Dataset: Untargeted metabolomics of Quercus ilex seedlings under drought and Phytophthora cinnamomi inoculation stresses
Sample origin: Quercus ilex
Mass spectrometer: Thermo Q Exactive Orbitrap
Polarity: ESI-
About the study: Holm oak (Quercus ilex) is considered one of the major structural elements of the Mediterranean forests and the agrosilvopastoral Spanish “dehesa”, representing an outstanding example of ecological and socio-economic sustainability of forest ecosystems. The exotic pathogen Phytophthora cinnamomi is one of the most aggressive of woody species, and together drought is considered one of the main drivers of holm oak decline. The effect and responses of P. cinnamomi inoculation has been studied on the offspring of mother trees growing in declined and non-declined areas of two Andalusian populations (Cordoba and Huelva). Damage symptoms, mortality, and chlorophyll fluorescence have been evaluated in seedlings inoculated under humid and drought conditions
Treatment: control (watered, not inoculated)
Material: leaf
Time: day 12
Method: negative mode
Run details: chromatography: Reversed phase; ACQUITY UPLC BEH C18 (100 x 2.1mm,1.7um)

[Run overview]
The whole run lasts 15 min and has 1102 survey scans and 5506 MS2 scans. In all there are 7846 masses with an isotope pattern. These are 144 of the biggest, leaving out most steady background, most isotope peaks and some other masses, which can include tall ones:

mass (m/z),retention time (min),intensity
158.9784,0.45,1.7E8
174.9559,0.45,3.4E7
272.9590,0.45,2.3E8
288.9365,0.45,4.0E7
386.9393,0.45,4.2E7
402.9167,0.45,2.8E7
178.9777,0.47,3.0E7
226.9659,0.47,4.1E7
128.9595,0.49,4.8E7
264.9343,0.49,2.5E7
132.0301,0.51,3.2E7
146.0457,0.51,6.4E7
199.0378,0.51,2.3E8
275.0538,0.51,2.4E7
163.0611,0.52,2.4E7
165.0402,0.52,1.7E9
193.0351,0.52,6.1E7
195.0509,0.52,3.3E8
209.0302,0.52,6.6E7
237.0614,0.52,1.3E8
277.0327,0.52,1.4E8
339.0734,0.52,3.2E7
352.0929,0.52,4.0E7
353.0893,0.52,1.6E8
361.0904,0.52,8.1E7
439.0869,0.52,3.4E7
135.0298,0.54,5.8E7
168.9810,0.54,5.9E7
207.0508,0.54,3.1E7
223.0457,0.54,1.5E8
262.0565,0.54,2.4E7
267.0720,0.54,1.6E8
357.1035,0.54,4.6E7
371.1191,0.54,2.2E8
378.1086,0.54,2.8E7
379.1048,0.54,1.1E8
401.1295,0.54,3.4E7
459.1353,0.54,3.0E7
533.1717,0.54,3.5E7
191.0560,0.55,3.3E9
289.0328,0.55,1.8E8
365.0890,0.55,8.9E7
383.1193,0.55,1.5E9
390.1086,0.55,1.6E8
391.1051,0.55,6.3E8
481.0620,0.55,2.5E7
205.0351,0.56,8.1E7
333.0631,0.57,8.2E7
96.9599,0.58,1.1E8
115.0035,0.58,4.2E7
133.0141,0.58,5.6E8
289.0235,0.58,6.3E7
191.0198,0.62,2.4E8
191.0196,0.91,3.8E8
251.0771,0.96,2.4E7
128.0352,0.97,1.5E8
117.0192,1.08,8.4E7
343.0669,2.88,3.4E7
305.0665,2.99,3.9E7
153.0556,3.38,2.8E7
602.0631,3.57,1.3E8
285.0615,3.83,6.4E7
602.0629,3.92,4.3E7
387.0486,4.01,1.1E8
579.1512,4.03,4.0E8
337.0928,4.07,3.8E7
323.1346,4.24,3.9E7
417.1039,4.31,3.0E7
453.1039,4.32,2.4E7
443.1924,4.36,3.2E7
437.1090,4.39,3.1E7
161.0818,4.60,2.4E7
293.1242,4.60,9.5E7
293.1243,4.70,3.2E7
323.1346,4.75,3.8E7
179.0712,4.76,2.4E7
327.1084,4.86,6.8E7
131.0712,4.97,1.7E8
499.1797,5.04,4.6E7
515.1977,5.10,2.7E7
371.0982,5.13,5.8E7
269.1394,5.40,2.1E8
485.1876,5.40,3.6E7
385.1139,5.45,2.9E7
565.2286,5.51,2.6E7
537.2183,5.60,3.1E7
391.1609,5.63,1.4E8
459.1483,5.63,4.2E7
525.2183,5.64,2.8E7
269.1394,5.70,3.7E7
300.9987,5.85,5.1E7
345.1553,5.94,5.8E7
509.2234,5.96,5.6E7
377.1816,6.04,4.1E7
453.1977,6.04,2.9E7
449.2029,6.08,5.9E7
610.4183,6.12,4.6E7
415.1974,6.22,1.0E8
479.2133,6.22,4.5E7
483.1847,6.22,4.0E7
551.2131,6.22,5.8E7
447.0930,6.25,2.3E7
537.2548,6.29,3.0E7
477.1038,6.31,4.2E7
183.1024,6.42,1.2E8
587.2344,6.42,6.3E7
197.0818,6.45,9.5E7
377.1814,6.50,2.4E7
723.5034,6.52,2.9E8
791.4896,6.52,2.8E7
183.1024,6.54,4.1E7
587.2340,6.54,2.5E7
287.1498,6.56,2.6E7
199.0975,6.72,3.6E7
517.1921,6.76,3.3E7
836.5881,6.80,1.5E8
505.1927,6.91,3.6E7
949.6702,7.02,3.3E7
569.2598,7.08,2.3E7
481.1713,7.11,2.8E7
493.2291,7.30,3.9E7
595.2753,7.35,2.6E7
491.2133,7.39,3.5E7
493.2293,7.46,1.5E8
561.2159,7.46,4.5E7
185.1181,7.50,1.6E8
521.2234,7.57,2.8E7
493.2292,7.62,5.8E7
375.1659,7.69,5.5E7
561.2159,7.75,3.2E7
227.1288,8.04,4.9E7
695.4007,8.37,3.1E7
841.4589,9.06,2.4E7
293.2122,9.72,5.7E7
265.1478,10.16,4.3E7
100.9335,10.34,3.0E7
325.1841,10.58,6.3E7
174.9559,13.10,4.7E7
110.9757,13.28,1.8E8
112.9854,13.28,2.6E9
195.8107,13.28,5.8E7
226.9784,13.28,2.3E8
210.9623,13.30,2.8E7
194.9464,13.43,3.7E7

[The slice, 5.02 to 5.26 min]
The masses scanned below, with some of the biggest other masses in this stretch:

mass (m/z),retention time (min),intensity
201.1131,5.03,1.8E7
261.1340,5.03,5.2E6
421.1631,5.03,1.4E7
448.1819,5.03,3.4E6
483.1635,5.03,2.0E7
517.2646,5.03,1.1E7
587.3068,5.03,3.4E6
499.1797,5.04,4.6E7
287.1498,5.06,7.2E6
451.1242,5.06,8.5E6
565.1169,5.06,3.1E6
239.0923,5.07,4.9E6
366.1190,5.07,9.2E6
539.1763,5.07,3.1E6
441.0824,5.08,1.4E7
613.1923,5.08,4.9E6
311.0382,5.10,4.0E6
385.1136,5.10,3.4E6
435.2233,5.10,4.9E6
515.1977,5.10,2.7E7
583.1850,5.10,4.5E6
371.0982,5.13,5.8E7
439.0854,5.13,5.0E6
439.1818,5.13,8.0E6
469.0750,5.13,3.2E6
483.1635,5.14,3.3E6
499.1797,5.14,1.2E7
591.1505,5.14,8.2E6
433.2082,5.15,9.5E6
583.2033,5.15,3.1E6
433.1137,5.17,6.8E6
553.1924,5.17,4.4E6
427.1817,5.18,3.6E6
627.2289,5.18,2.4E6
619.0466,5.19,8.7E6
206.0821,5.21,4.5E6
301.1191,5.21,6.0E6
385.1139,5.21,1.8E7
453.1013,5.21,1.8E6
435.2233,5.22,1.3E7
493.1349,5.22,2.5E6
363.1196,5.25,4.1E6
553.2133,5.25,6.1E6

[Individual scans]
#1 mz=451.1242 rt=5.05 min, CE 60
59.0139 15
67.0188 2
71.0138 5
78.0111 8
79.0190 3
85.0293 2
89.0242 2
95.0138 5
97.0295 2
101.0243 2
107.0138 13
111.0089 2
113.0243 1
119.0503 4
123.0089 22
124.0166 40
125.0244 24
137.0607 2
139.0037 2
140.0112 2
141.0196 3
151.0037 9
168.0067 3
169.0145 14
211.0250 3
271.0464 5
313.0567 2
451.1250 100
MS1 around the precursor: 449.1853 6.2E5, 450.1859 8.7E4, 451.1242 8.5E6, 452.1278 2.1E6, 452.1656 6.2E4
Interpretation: Ion formula C21H23O11-; adduct and structure open.

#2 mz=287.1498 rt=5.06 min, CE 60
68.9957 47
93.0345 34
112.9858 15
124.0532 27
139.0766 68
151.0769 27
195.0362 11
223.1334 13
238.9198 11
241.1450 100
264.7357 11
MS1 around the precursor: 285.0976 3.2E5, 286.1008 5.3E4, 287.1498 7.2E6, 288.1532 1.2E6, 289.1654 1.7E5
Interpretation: Ion formula C14H23O6-; adduct and structure open.

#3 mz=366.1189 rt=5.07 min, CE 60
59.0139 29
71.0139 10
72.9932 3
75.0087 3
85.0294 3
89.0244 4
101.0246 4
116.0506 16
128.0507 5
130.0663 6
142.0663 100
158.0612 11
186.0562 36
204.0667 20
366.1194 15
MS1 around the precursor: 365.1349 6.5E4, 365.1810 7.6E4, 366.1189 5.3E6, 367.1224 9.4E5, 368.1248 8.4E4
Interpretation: Ion C17H20NO8-, likely [M-H]- of C17H21NO8; structure open.
Ranked candidates for C17H21NO8 [M-H]-: O=C(O)C(Cc1c[nH]c2ccccc12)OC1OC(CO)C(O)C(O)C1O (in silico): 0.22; O=C(OC1OC(CO)C(O)C(O)C1O)C(O)Cc1cc2ccccc2[nH]1: 0.05; something else: 0.73

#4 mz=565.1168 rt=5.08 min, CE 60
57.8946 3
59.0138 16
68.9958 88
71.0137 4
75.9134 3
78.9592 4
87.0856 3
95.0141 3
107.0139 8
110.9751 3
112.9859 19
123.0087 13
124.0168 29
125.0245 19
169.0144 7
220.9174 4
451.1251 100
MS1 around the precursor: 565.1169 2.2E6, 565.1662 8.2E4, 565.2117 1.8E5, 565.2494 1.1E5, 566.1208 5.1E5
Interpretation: Ion C23H24F3O13-, likely [M+CF3COO]- of C21H24O11; structure open. Another ion of the same compound would help confirm this.

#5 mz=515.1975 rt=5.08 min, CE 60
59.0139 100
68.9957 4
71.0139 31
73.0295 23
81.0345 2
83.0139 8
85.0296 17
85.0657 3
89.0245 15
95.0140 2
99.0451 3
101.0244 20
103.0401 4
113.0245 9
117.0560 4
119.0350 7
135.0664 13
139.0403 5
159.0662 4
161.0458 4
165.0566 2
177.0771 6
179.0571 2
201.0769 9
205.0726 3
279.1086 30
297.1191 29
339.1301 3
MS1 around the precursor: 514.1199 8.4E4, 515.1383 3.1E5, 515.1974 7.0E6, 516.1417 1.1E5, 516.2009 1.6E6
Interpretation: Ion formula C20H35O15-; adduct and structure open.

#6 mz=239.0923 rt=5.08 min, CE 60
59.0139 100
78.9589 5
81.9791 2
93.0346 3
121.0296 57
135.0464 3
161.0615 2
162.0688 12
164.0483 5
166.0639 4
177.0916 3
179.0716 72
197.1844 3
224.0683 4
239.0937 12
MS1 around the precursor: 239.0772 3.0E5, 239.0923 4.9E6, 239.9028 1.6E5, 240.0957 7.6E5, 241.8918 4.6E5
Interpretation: Assigned product ions: 179.0716 C10H11O3-, 121.0296 C7H5O2-, 59.0139 C2H3O2-. Ion formula C12H15O5-; adduct and structure open.

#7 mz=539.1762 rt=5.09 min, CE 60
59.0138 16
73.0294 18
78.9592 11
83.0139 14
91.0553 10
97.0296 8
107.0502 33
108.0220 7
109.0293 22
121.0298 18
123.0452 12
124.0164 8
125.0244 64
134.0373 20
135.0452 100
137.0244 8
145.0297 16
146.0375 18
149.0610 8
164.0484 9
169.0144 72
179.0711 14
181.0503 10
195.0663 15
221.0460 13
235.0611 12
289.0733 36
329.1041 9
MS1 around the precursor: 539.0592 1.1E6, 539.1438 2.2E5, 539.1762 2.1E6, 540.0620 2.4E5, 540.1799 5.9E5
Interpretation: Ion C25H31O13-, likely [M-H]- of C25H32O13; structure open.

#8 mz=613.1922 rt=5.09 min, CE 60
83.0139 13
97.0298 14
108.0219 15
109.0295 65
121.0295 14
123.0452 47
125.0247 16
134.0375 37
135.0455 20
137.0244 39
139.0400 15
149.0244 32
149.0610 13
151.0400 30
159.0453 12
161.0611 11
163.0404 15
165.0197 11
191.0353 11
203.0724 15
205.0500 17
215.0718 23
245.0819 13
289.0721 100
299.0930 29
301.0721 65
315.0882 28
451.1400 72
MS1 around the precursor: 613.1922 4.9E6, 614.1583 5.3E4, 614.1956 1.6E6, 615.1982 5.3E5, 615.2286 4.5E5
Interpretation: Ion C31H33O13-, likely [M-H]- of C31H34O13; structure open.

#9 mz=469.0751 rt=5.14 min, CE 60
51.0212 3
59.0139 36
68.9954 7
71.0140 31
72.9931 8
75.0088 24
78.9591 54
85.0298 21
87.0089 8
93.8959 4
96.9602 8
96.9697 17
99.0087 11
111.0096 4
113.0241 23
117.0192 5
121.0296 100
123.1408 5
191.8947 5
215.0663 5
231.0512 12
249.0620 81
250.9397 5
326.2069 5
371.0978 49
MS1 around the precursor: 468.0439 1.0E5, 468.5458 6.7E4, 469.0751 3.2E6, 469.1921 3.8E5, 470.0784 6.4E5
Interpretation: Ion C16H22O14P-; neutral C16H23O14P, RDBE 6; structure open.

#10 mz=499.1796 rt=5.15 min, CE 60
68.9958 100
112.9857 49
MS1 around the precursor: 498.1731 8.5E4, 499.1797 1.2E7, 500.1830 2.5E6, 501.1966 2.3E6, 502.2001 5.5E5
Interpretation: Ion formula C21H32NaO12-; adduct and structure open. Another ion of the same compound would help confirm this.

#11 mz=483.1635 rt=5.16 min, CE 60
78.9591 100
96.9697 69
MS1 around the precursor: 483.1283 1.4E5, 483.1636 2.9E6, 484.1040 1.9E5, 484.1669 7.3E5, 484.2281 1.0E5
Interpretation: Assigned ions: 96.9697 H2O4P-, 78.9591 O3P-. C19H32O12P- fits the precursor's mass; [M-H]- of C19H33O12P. Structure not assigned.

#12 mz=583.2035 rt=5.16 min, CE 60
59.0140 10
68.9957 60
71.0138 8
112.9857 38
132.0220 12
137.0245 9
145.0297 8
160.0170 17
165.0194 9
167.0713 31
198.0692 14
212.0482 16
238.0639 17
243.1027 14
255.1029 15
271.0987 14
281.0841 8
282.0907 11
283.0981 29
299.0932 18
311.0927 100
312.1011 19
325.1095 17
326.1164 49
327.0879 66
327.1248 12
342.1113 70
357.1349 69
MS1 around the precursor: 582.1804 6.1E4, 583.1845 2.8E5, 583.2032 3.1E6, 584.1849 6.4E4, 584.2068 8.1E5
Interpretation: Assigned product ions: 357.1349 C20H21O6-, 327.0879 C18H15O6-, 311.0927 C18H15O5-, 167.0713 C9H11O3-. Tentative composition C27H35O14-.

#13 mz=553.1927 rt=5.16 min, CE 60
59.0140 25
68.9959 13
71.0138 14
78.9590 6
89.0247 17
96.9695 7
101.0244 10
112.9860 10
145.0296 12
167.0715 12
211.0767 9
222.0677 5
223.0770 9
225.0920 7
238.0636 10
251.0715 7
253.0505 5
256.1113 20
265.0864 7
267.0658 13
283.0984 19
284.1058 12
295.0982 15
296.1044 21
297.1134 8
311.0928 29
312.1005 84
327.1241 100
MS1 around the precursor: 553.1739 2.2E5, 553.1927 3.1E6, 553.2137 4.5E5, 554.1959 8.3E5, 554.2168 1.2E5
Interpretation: Peaks explained: 327.1241 C19H19O5-, 311.0928 C18H15O5-. Tentative composition C26H33O13-.

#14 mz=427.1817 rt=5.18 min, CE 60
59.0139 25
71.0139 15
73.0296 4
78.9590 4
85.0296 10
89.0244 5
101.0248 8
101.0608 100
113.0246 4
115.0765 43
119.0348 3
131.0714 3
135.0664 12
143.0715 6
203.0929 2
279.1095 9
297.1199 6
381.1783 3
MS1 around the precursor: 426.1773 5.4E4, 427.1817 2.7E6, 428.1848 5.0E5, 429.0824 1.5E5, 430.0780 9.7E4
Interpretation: Tentative composition C17H31O12-.

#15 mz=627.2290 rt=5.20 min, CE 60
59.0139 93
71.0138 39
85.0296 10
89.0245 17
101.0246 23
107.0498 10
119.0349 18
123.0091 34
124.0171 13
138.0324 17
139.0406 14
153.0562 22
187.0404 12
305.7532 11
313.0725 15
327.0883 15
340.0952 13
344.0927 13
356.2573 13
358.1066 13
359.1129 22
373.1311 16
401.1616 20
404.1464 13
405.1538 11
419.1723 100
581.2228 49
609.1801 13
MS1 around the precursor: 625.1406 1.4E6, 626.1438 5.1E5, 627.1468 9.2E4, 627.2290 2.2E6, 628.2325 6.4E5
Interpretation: Assigned product ions: 419.1723 C22H27O8-, 59.0139 C2H3O2-. Ion formula C29H39O15-; adduct and structure open.

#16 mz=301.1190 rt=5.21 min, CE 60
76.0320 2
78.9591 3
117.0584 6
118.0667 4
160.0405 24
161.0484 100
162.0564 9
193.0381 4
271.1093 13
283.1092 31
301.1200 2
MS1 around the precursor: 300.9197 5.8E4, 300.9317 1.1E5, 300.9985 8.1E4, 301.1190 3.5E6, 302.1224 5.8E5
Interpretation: Tentative composition C16H17N2O4-.
Ranked candidates for C16H18N2O4 [M-H]-: Cc1ncc(CO)c(C2NCCc3cc(O)c(O)cc32)c1O: 0.16; something else: 0.84

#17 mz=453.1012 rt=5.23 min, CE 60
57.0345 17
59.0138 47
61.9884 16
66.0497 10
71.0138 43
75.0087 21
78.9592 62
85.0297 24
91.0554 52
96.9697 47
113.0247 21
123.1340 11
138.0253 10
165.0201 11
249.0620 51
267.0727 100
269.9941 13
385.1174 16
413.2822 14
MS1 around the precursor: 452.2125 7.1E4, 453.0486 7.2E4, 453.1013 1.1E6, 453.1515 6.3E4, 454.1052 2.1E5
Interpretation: Tentative composition C18H22NaO12-. Class: Organooxygen compounds. Another ion of the same compound would help confirm this.

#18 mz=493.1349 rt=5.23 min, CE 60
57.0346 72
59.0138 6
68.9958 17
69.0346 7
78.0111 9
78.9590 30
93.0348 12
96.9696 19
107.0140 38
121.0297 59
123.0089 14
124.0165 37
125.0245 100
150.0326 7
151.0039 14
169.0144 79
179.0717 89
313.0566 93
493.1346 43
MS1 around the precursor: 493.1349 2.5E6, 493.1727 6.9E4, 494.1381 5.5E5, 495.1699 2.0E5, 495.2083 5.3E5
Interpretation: Ion formula C23H25O12-; adduct and structure open. Class: Organooxygen compounds.

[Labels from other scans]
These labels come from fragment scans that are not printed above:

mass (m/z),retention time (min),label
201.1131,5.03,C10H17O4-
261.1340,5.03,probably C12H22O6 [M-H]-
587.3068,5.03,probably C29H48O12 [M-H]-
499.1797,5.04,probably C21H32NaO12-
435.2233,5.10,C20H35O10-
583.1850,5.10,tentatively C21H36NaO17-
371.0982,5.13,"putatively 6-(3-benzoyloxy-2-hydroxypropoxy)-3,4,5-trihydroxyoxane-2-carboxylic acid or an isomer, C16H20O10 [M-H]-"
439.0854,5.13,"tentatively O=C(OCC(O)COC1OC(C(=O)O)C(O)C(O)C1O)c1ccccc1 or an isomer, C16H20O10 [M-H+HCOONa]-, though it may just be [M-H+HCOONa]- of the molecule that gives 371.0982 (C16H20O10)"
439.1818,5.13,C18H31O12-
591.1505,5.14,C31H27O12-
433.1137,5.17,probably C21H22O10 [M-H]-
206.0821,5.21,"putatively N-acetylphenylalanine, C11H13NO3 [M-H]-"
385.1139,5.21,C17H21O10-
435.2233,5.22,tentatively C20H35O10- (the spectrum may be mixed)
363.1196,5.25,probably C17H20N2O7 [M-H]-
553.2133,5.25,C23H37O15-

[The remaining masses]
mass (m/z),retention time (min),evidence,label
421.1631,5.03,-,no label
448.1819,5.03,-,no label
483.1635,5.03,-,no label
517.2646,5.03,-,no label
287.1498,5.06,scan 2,C14H23O6-
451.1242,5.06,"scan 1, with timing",probably [M-H]- of the molecule that gives 565.1169 (C21H24O11)
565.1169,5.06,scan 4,probably C21H24O11 [M+CF3COO]-
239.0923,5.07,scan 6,C12H15O5-
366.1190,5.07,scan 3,probably C17H21NO8 [M-H]-
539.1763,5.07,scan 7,probably C25H32O13 [M-H]-
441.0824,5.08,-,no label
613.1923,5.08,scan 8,probably C31H34O13 [M-H]-
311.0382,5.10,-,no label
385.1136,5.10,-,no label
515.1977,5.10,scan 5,C20H35O15-
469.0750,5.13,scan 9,C16H22O14P-
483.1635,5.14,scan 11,probably C19H33O12P [M-H]-
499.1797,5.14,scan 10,probably C21H32NaO12-
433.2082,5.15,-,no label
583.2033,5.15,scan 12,tentatively C27H35O14-
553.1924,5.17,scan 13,tentatively C26H33O13-
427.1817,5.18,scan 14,tentatively C17H31O12-
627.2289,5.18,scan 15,C29H39O15-
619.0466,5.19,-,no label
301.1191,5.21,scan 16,tentatively C16H17N2O4-
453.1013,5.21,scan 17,tentatively C18H22NaO12-
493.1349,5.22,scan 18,C23H25O12-

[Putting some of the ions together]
- At 5.06 min, 2 masses probably come from one molecule, C21H24O11: 565.1169 [M+CF3COO]- and 451.1242 [M-H]-.